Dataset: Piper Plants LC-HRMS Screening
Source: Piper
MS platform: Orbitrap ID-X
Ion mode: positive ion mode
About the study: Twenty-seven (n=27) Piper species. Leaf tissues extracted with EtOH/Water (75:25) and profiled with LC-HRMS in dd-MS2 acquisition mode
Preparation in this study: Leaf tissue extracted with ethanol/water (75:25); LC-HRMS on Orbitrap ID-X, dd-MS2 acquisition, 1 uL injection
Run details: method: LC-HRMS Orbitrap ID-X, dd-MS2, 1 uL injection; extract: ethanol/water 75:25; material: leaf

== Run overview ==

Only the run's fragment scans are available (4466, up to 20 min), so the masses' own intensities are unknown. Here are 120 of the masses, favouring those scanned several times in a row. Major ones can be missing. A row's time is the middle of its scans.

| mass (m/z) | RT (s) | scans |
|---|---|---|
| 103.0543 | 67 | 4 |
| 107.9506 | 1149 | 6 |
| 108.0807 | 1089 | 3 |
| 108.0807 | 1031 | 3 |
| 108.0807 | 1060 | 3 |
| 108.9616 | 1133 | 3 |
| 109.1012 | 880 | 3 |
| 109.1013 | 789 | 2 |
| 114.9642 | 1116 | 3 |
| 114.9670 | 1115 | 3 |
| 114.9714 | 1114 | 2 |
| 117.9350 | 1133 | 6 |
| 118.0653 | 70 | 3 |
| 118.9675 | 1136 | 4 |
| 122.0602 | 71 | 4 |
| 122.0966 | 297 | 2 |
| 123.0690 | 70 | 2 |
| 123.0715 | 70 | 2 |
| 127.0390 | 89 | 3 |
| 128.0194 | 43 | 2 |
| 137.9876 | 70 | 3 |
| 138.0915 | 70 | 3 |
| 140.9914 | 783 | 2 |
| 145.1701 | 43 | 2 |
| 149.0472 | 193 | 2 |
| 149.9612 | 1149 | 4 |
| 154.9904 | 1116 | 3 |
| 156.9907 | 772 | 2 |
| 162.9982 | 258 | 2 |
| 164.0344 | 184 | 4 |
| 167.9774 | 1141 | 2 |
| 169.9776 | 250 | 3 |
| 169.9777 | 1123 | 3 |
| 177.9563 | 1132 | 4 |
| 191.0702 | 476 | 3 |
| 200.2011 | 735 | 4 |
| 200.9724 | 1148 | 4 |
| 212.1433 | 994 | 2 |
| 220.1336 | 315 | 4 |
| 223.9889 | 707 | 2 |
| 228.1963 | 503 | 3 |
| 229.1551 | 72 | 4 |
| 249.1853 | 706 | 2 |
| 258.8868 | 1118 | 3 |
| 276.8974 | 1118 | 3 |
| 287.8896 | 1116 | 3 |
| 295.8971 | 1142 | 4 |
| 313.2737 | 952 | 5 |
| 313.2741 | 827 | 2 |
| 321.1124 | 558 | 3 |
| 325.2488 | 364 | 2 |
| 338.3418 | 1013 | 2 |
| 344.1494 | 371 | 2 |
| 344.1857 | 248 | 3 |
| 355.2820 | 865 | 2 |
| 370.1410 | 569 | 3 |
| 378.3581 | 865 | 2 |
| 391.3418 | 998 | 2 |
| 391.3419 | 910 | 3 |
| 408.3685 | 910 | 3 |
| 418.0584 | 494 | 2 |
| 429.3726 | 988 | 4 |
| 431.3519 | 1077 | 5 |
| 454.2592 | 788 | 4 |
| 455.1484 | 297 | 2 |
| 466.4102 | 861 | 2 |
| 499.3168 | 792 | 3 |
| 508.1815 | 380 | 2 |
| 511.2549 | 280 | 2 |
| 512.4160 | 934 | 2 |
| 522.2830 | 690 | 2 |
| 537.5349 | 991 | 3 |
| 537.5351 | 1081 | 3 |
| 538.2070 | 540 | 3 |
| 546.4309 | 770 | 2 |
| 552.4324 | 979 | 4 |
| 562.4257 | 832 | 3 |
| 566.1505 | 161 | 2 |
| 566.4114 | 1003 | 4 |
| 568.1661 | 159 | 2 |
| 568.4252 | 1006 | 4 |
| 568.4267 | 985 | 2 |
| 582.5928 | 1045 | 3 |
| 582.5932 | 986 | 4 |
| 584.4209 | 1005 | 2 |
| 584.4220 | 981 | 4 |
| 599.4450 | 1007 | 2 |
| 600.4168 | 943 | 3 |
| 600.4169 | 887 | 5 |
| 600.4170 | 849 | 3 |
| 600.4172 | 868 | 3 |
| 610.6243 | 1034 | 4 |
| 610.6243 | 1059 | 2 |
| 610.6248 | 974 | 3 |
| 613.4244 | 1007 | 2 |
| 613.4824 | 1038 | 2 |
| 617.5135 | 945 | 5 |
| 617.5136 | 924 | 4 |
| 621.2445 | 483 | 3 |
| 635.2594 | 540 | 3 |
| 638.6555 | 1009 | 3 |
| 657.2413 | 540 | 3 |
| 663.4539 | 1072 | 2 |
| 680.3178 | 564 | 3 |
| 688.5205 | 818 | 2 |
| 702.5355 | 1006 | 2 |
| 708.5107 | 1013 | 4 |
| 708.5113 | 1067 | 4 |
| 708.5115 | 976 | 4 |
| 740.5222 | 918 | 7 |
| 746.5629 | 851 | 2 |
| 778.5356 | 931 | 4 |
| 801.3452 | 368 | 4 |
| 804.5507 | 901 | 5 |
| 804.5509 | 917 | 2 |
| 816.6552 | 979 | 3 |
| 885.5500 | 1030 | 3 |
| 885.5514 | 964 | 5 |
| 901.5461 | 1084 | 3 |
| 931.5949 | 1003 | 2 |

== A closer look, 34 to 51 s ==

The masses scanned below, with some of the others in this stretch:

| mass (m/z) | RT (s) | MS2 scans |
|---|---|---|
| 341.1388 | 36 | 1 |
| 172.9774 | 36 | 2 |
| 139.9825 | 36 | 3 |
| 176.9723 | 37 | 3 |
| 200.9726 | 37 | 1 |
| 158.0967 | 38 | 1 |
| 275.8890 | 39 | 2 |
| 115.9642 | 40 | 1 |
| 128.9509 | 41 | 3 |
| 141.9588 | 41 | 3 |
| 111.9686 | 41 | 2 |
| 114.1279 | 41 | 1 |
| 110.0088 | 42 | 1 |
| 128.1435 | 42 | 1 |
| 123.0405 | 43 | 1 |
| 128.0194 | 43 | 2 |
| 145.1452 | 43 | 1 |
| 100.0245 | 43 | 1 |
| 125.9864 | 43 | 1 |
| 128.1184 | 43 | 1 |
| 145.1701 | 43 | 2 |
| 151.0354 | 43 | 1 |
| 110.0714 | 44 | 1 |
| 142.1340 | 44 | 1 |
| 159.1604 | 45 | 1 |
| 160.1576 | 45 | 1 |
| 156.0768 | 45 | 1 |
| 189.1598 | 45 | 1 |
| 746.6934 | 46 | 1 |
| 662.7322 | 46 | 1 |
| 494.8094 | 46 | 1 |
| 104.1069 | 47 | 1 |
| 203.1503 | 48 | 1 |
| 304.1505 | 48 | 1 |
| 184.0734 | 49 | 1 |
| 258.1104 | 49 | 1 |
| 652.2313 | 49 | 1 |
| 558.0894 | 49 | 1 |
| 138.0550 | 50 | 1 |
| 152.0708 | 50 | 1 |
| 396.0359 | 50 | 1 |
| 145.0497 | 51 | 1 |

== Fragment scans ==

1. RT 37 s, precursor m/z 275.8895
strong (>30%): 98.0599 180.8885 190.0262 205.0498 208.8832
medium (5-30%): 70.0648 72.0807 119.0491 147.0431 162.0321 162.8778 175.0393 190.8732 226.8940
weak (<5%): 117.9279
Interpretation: Fragments with one fitting formula: 72.0807 C4H10N+, 70.0648 C4H8N+.

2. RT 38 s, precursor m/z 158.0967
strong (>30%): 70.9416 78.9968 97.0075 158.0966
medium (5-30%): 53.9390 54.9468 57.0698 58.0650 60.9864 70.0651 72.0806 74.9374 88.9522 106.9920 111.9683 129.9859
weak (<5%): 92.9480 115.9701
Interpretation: Unassigned.

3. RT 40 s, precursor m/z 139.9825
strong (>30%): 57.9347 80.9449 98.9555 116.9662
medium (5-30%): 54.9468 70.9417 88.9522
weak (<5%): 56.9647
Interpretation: Likely inorganic or metal-containing ion.

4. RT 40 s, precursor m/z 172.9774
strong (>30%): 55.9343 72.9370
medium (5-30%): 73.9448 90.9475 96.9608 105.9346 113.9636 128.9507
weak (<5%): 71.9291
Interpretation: Likely inorganic or metal-containing ion.

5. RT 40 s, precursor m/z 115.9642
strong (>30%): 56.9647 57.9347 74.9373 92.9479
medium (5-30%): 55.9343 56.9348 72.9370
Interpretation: Reads as nickel adduct ion (NiC2H4NO+).

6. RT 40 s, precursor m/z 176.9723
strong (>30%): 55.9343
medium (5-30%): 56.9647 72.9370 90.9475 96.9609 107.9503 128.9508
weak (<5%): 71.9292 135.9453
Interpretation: Likely inorganic or metal-containing ion.

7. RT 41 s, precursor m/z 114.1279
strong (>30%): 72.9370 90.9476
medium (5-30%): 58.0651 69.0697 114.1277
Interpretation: Tentative composition C7H16N+. Some main peaks are unassigned, so the spectrum may be mixed.

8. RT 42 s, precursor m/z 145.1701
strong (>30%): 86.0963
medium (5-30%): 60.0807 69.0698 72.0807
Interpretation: The ion is C8H21N2+. Likely class: Organonitrogen compounds.
Possible structures for C8H21N2 [M]+ (probability):
C[N+](C)(C)CCCCCN 0.39
something else 0.61
Annotated peaks:
60.0807 C3H10N+ (C5H11N lost)
69.0698 C5H9+
72.0807 C4H10N+ (C4H11N lost)
86.0963 C5H12N+ (C3H9N lost)

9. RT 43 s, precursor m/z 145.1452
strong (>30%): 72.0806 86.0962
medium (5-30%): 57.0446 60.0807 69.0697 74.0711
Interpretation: Ion C6H17N4+, likely [M+H]+ of C6H16N4; structure open. Likely class: Organonitrogen compounds.
Possible structures for C6H16N4 [M+H]+ (probability):
Homoagmatine, N=C(N)NCCCCCN 0.42
something else 0.58
Annotated peaks:
57.0446 C2H5N2+ (C4H12N2 lost)
60.0807 C3H10N+ (C3H7N3 lost)
72.0806 C4H10N+ (C2H7N3 lost)
86.0962 C5H12N+ (CH5N3 lost)

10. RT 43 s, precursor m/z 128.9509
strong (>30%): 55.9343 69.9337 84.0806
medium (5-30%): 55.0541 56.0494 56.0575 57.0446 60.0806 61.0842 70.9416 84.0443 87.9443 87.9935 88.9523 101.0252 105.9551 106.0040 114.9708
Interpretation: Reads as iron adduct ion (FeC2H3NO2+). A better scan would help confirm this.

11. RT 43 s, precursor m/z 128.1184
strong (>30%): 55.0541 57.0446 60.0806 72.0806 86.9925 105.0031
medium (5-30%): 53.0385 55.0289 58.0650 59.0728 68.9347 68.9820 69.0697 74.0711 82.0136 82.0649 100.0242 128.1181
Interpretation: Ion C6H14N3+, likely [M+H]+ of C6H13N3; structure open. Likely class: Organonitrogen compounds.
Possible structures for C6H13N3 [M+H]+ (probability):
1-but-3-enyl-2-methylguanidine, C=CCCNC(N)=NC 0.34
something else 0.66
Annotated peaks:
53.0385 C4H5+ (C2H9N3 lost)
55.0289 C2H3N2+ (C4H11N lost)
55.0541 C4H7+ (C2H7N3 lost)
57.0446 C2H5N2+ (C4H9N lost)
58.0650 C3H8N+ (C3H6N2 lost)
60.0806 C3H10N+ (C3H4N2 lost)
69.0697 C5H9+ (CH5N3 lost)
72.0806 C4H10N+ (C2H4N2 lost)
82.0649 C5H8N+ (CH6N2 lost)
128.1181 C6H14N3+ (precursor)

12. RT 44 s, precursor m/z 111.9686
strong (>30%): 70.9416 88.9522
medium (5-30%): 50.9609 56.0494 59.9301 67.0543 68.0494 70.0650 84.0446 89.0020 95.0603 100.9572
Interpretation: Likely inorganic or metal-containing ion.

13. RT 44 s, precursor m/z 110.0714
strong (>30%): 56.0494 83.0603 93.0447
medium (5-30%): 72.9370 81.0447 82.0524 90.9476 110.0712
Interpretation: The ion is C5H8N3+. Possibly formed in the source.
Annotated peaks:
56.0494 C3H6N+ (C2H2N2 lost)
81.0447 C4H5N2+ (CH3N lost)
83.0603 C4H7N2+ (HCN lost)
93.0447 C5H5N2+ (NH3 lost)
110.0712 C5H8N3+ (precursor)

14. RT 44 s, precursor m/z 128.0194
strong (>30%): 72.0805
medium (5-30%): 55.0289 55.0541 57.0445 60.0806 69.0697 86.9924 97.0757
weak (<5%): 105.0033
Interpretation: Reads as magnesium adduct ion (MgC3H6NO3+). A better scan would help confirm this.

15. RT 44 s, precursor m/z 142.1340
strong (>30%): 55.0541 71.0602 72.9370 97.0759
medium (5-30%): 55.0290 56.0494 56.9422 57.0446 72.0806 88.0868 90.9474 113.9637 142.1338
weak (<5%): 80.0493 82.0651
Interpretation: Ion C7H16N3+, likely [M+H]+ of C7H15N3; structure open.
Possible structures for C7H15N3 [M+H]+ (probability):
N,N-dimethyl-4,5,6,7-tetrahydro-1H-1,3-diazepin-2-amine, CN(C)C1=NCCCCN1 0.18
something else 0.82
Annotated peaks:
55.0290 C2H3N2+ (C5H13N lost)
55.0541 C4H7+ (C3H9N3 lost)
56.0494 C3H6N+ (C4H10N2 lost)
57.0446 C2H5N2+ (C5H11N lost)
71.0602 C3H7N2+ (C4H9N lost)
72.0806 C4H10N+ (C3H6N2 lost)
82.0651 C5H8N+ (C2H8N2 lost)
88.0868 C3H10N3+ (C4H6 lost)
97.0759 C5H9N2+ (C2H7N lost)
142.1338 C7H16N3+ (precursor)

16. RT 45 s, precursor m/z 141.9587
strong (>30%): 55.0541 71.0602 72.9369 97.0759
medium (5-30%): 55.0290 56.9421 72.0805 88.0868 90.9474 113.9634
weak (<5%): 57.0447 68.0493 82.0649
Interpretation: Reads as iron adduct ion (FeC3H4NO2+). A better scan would help confirm this.

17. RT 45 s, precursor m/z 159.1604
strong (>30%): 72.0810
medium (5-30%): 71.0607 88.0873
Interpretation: Elutes with scan 15, and the two masses fit one molecule, C7H15N3, as [M+H]+ there and [M+NH4]+ here. The ion is then C7H19N4+.
Possible structures for C7H18N4 [M+H]+ (probability):
CN(C)C(=N)NCCCCN (in silico) 0.20
CCNC(=N)NCCCCN 0.07
something else 0.73
Annotated peaks:
71.0607 C3H7N2+ (C4H12N2 lost)
72.0810 C4H10N+ (C3H9N3 lost)
88.0873 C3H10N3+ (C4H9N lost)

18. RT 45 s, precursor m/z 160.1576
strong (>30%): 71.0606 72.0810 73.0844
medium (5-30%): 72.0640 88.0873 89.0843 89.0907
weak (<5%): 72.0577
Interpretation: Fragments with one fitting formula: 88.0873 C3H10N3+, 71.0606 C3H7N2+.

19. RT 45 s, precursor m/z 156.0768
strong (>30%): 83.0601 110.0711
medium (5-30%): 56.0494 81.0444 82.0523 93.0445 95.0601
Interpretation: histidine, C6H9N3O2, [M+H]+, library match (level 2). SMILES c1(CC(N)C(=O)O)cnc[nH]1.
Annotated peaks:
56.0494 C3H6N+
81.0444 C4H5N2+ (C2H5NO2 lost)
83.0601 C4H7N2+ (C2H3NO2 lost)
93.0445 C5H5N2+ (CH5NO2 lost)
95.0601 C5H7N2+ (CH3NO2 lost)
110.0711 C5H8N3+ histidine immonium

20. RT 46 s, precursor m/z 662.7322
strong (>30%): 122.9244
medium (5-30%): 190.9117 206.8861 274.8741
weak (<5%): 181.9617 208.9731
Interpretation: Likely inorganic or metal-containing ion.

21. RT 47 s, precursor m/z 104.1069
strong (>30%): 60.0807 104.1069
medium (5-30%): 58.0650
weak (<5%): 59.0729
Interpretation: The ion is C5H14NO+. Possibly formed in the source.
Annotated peaks:
58.0650 C3H8N+ (C2H6O lost)
60.0807 C3H10N+ (C2H4O lost)
104.1069 C5H14NO+ (precursor)

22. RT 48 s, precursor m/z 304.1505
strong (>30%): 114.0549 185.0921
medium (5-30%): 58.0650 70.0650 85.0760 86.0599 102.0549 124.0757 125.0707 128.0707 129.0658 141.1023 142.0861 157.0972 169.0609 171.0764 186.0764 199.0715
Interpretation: Ion C12H22N3O6+, likely [M+H]+ of C12H21N3O6; structure open. Likely class: Carboxylic acids and derivatives.
Possible structures for C12H21N3O6 [M+H]+ (probability):
Nicotianamine, NC(CCNC(CCN1CCC1C(=O)O)C(=O)O)C(=O)O 0.46
NC(CC(NCCCN1CCC1C(=O)O)C(=O)O)C(=O)O 0.07
NC(CCC(N)(CCN1CCC1C(=O)O)C(=O)O)C(=O)O 0.04
something else 0.43
Annotated peaks:
58.0650 C3H8N+
70.0650 C4H8N+
85.0760 C4H9N2+
86.0599 C4H8NO+
102.0549 C4H8NO2+
114.0549 C5H8NO2+
124.0757 C7H10NO+
125.0707 C6H9N2O+
128.0707 C6H10NO2+
129.0658 C5H9N2O2+
141.1023 C7H13N2O+
142.0861 C7H12NO2+
157.0972 C7H13N2O2+
169.0609 C7H9N2O3+
171.0764 C7H11N2O3+
185.0921 C8H13N2O3+
186.0764 C8H12NO4+
199.0715 C8H11N2O4+

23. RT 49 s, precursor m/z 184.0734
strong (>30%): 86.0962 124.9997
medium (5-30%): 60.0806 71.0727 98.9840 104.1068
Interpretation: C5H15NO4P, seen as [M]+. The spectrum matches Phosphocholine, C[N+](C)(C)CCOP(=O)(O)O (MSI level 2).
Annotated peaks:
60.0806 C3H10N+ protonated trimethylamine
86.0962 C5H12N+ (H3PO4 lost)
98.9840 H4O4P+ (C5H11N lost)
104.1068 C5H14NO+ choline
124.9997 C2H6O4P+ (C3H9N lost)

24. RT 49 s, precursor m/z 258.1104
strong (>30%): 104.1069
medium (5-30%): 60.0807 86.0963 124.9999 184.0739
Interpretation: Neutral formula C8H20NO6P ([M+H]+); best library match Glycero-3-phosphocholine, SMILES C[N+](C)(C)CCOP(=O)([O-])OCC(O)CO. Belongs to Lipids and lipid-like molecules > Glycerophospholipids.
Annotated peaks:
60.0807 C3H10N+
86.0963 C5H12N+
104.1069 C5H14NO+
124.9999 C2H6O4P+
184.0739 C5H15NO4P+ (C3H6O2 lost)

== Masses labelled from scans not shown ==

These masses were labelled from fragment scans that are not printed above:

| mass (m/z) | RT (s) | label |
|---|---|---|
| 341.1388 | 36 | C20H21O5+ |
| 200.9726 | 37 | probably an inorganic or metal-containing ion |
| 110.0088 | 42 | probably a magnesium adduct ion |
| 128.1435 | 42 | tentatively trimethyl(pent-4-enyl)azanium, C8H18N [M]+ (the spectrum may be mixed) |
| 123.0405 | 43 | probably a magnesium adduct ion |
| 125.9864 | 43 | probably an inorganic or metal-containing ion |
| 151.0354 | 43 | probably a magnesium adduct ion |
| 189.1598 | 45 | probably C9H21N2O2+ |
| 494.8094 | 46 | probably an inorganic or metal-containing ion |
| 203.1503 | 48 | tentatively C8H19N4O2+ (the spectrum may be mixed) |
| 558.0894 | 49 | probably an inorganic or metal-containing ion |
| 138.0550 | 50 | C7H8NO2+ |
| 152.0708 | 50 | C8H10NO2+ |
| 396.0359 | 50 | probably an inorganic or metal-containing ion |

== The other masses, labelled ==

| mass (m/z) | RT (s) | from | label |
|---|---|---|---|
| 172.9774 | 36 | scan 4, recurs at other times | probably an inorganic or metal-containing ion (perhaps background, or a peak's tail) |
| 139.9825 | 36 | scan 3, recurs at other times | probably an inorganic or metal-containing ion (perhaps background, or a peak's tail) |
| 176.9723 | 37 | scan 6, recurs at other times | probably an inorganic or metal-containing ion (perhaps background, or a peak's tail) |
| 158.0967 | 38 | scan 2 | unknown |
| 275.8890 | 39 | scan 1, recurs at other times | unknown (perhaps background, or a peak's tail) |
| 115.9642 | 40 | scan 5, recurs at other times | probably a nickel adduct ion (perhaps background, or a peak's tail) |
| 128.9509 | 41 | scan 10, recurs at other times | probably an iron adduct ion (perhaps background, or a peak's tail) |
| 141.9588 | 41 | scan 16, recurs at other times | probably an iron adduct ion (perhaps background, or a peak's tail) |
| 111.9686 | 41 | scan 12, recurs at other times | probably an inorganic or metal-containing ion (perhaps background, or a peak's tail) |
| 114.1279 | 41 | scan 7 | tentatively C7H16N+ (the spectrum may be mixed) |
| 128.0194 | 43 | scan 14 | probably a magnesium adduct ion |
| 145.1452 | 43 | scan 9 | probably C6H16N4 [M+H]+ |
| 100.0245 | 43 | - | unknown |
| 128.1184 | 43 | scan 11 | probably C6H13N3 [M+H]+ |
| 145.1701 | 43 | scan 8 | C8H21N2+ |
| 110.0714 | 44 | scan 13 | C5H8N3+ |
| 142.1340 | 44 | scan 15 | probably C7H15N3 [M+H]+ |
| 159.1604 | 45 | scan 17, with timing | probably [M+NH4]+ of the molecule that gives 142.1340 (C7H15N3) |
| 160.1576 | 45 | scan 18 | unknown |
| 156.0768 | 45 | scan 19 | putatively histidine, C6H9N3O2 [M+H]+ |
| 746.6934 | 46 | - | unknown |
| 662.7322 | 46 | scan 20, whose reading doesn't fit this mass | unknown |
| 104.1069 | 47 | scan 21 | C5H14NO+ |
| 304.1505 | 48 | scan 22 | probably C12H21N3O6 [M+H]+ |
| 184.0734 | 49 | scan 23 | putatively Phosphocholine, C5H15NO4P [M]+ |
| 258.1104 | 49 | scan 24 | putatively Glycero-3-phosphocholine, C8H20NO6P [M+H]+ |
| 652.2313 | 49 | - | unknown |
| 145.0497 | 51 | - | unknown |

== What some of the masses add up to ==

- At 44 s, 2 masses probably come from one molecule, C7H15N3: 142.1340 [M+H]+ and 159.1604 [M+NH4]+.